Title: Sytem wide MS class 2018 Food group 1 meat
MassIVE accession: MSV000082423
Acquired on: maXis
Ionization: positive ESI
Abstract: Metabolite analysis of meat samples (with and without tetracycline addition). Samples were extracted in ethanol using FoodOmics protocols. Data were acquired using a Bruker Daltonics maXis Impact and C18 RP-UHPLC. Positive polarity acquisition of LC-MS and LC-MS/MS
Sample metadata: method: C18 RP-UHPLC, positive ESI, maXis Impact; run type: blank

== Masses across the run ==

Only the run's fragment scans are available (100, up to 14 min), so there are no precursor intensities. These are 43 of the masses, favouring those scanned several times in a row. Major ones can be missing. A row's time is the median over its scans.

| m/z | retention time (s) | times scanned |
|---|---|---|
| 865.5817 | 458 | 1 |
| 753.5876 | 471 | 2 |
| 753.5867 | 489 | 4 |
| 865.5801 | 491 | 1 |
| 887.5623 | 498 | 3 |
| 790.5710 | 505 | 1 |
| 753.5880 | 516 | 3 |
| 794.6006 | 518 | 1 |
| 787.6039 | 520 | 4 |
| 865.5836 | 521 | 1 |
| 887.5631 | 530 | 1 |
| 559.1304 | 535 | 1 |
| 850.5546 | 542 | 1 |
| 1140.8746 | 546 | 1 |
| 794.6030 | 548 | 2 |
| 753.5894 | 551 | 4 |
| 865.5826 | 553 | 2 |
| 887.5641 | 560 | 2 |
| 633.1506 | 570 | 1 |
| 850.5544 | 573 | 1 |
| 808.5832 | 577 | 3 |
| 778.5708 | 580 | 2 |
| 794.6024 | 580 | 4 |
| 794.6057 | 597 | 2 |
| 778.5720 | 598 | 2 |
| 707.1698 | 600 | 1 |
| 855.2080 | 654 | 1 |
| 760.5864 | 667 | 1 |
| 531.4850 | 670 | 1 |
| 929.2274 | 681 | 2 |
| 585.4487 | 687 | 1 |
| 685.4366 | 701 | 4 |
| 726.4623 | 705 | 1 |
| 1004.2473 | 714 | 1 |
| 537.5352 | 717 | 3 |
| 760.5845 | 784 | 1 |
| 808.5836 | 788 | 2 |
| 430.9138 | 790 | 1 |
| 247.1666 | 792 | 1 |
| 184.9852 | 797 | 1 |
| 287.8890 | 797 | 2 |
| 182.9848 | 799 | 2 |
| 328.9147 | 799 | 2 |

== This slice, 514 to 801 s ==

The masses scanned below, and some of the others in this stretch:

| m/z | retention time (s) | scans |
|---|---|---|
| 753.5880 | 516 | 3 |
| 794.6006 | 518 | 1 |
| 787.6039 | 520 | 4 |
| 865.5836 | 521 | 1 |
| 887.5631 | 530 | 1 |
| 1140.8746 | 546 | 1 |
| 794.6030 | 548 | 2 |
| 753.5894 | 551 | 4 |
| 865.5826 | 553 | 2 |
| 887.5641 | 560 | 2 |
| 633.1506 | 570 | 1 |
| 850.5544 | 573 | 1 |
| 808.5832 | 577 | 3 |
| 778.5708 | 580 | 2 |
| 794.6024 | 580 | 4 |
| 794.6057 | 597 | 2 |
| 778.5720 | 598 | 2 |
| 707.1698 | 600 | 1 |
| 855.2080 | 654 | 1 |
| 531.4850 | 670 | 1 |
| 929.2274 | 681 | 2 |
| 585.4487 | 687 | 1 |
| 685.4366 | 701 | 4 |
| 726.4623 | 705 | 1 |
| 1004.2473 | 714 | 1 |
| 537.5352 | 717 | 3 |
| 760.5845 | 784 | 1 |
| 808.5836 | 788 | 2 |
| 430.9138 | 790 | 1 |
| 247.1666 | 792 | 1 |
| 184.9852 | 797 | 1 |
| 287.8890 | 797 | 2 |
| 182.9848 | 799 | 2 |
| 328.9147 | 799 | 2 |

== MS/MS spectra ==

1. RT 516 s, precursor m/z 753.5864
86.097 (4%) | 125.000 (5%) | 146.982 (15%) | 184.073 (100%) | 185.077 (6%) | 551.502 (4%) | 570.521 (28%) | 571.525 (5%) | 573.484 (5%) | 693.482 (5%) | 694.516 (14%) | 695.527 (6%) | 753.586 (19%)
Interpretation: Tentative composition C41H83N2NaO6P+.
Fragment ions: 753.586 = C41H83N2NaO6P+ precursor; 694.516 = C38H74NNaO6P+ (C3H9N lost); 146.982 = C2H5NaO4P+

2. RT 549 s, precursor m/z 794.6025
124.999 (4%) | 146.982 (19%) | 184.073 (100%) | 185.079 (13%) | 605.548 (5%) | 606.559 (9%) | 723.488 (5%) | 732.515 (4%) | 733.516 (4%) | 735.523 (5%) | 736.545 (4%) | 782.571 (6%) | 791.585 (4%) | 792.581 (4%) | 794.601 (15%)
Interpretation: C46H85NO7P+; most likely C46H84NO7P as [M+H]+. No structure assigned. This scan alone may not settle the call.
Fragment ions: 794.601 = C46H85NO7P+ precursor; 605.548 = C39H73O4+; 184.073 = C5H15NO4P+

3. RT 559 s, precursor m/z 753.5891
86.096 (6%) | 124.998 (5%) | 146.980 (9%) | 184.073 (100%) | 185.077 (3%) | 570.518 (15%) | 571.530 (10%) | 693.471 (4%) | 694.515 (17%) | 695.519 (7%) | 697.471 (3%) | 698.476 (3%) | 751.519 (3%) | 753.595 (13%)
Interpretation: Tentative composition C41H83N2NaO6P+. Class: Sphingolipids.
Fragment ions: 753.595 = C41H83N2NaO6P+ precursor; 694.515 = C38H74NNaO6P+ (C3H9N lost); 124.998 = C4HN2O3+; 86.096 = C5H12N+

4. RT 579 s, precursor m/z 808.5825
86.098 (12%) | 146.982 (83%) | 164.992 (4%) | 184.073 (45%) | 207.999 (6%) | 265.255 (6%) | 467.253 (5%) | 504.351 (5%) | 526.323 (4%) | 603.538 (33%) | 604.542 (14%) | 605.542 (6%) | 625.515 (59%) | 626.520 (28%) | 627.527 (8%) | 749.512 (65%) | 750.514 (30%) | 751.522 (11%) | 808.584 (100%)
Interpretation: C44H84NNaO8P+; most likely C44H84NO8P as [M+Na]+. No structure assigned.
Fragment ions: 808.584 = C44H84NNaO8P+ precursor; 751.522 = C41H77NaO8P+ (C3H7N lost); 749.512 = C41H75NaO8P+ (C3H9N lost); 467.253 = C23H41NaO6P+; 207.999 = C3H8NNaO6P+; 164.992 = C2H7NaO5P+; 146.982 = C2H5NaO4P+

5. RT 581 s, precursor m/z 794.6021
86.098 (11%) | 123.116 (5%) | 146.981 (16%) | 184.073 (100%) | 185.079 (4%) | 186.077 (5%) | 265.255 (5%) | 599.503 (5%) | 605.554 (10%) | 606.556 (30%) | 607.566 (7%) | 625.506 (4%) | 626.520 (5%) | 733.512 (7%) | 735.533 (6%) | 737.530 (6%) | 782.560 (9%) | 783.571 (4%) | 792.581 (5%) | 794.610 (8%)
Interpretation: Tentative composition C46H85NO7P+. This scan alone may not settle the call.
Fragment ions: 794.610 = C46H85NO7P+ precursor; 735.533 = C43H76O7P+ (C3H9N lost); 607.566 = C39H75O4+; 606.556 = C35H77NO4P+; 599.503 = C39H67O4+; 184.073 = C5H15NO4P+

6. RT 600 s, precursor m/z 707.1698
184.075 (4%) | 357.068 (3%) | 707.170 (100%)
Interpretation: Likely siloxane background ion. This scan alone may not settle the call.

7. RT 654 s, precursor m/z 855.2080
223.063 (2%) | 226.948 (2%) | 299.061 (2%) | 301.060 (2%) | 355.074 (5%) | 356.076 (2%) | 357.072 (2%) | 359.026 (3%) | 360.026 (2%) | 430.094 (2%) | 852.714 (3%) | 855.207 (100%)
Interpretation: Likely siloxane background ion.

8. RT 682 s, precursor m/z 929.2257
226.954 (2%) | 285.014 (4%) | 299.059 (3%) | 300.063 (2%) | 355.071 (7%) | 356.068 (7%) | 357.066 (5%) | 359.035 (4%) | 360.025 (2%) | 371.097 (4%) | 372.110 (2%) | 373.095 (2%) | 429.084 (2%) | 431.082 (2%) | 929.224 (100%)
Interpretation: Likely siloxane background ion. This scan alone may not settle the call.

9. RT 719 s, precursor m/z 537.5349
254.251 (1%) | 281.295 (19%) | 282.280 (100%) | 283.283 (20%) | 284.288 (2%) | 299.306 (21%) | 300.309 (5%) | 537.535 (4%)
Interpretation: Tentatively N-[2-(hexadecanoylamino)ethyl]hexadecanamide, CCCCCCCCCCCCCCCC(=O)NCCNC(=O)CCCCCCCCCCCCCCC or a related isomer (C34H68N2O2, [M+H]+).
Fragment ions: 537.535 = C34H69N2O2+ precursor; 299.306 = C18H39N2O+; 282.280 = C18H36NO+; 281.295 = C18H37N2+

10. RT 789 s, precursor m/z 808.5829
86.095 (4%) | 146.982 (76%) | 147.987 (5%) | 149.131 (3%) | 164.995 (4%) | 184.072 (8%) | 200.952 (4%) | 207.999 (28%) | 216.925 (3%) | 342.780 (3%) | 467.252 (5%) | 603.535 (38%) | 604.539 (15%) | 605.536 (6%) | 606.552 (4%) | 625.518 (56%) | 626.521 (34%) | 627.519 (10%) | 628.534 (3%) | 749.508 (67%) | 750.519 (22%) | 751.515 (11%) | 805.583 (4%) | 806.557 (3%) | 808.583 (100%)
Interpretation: Composition C44H84NNaO8P+; not identified further. Class: Glycerophospholipids.
Fragment ions: 808.583 = C44H84NNaO8P+ precursor; 750.519 = C41H76NaO8P+•; 749.508 = C41H75NaO8P+ (C3H9N lost); 626.521 = C35H74NNaO4P+; 467.252 = C23H41NaO6P+; 207.999 = C3H8NNaO6P+; 146.982 = C2H5NaO4P+

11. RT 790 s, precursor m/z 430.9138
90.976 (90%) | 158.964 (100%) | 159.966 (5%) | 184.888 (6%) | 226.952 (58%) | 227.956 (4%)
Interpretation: Likely salt cluster ion.

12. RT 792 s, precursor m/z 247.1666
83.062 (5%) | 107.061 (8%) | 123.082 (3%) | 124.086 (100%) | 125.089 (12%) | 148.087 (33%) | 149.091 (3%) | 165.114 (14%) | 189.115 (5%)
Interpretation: Tentative composition C12H19N6+. The call may need more than this one scan.

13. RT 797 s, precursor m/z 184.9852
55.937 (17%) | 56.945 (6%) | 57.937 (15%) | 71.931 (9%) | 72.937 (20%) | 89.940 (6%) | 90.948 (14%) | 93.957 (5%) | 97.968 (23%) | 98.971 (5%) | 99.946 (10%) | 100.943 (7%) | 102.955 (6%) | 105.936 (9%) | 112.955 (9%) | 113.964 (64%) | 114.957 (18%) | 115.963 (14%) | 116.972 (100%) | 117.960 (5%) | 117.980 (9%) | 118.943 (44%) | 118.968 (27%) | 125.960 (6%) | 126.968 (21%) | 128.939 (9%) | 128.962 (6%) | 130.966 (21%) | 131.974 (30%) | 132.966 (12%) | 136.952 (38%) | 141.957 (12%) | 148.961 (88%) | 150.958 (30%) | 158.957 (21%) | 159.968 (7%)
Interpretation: Likely inorganic or metal-containing ion.

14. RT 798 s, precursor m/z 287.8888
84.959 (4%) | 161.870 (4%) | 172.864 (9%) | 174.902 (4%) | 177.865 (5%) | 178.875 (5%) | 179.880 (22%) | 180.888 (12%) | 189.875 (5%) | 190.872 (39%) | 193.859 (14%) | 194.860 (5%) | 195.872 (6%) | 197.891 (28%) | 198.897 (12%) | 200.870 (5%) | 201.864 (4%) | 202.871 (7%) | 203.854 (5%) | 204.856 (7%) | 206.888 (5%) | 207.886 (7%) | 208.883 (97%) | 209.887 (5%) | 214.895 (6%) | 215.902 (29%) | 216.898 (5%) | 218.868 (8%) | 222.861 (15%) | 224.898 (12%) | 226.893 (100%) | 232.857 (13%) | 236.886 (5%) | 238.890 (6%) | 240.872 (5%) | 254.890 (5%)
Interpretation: Likely inorganic or metal-containing ion.

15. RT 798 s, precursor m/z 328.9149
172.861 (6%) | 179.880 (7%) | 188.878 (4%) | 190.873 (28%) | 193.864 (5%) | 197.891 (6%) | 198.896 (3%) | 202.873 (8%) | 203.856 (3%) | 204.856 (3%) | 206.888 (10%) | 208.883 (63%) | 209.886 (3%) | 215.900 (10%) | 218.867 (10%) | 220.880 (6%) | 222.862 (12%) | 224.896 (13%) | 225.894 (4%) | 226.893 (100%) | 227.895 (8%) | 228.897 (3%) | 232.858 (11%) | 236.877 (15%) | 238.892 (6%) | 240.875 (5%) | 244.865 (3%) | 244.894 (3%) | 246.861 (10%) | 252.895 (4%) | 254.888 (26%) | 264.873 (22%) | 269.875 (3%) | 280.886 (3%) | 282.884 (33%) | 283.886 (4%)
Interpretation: Likely inorganic or metal-containing ion.

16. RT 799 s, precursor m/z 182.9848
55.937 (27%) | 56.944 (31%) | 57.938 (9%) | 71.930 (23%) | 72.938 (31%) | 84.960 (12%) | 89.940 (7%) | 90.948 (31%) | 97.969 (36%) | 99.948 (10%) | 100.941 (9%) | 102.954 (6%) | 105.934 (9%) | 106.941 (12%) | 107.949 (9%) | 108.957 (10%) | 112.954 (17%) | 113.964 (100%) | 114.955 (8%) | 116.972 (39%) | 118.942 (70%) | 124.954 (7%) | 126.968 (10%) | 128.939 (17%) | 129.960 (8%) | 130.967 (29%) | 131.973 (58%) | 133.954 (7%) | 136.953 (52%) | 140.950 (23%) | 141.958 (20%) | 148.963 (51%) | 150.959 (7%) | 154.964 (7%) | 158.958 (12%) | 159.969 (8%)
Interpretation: Likely inorganic or metal-containing ion.

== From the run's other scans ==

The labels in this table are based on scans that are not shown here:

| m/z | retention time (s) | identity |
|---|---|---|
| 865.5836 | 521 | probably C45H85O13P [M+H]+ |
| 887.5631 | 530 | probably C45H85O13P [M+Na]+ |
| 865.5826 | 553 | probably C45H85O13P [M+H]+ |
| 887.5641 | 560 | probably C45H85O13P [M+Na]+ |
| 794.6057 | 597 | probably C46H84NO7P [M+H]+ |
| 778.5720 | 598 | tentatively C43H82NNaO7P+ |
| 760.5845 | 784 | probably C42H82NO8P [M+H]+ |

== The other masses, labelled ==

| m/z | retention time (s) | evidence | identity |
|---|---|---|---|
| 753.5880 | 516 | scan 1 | tentatively C41H83N2NaO6P+ |
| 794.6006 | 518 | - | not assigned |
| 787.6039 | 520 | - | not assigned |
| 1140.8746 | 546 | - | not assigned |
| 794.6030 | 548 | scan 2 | probably C46H84NO7P [M+H]+ |
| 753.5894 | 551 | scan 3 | tentatively C41H83N2NaO6P+ |
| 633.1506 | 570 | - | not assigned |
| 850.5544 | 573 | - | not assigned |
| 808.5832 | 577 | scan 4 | probably C44H84NO8P [M+Na]+ |
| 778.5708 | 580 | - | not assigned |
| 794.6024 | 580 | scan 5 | tentatively C46H85NO7P+ |
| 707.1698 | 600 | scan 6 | probably a siloxane background ion |
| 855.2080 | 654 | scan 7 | probably a siloxane background ion |
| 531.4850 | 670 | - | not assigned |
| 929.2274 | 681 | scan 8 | probably a siloxane background ion |
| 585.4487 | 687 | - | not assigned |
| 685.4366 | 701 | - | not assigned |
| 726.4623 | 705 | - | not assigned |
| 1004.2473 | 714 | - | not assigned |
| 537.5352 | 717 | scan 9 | tentatively N-[2-(hexadecanoylamino)ethyl]hexadecanamide or an isomer, C34H68N2O2 [M+H]+, usually a lab contaminant |
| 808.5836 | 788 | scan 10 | C44H84NNaO8P+ |
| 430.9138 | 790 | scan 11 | probably a salt cluster ion |
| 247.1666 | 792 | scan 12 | tentatively C12H19N6+ |
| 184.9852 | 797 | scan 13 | probably an inorganic or metal-containing ion |
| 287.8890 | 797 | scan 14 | probably an inorganic or metal-containing ion |
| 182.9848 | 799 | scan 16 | probably an inorganic or metal-containing ion |
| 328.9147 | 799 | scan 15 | probably an inorganic or metal-containing ion |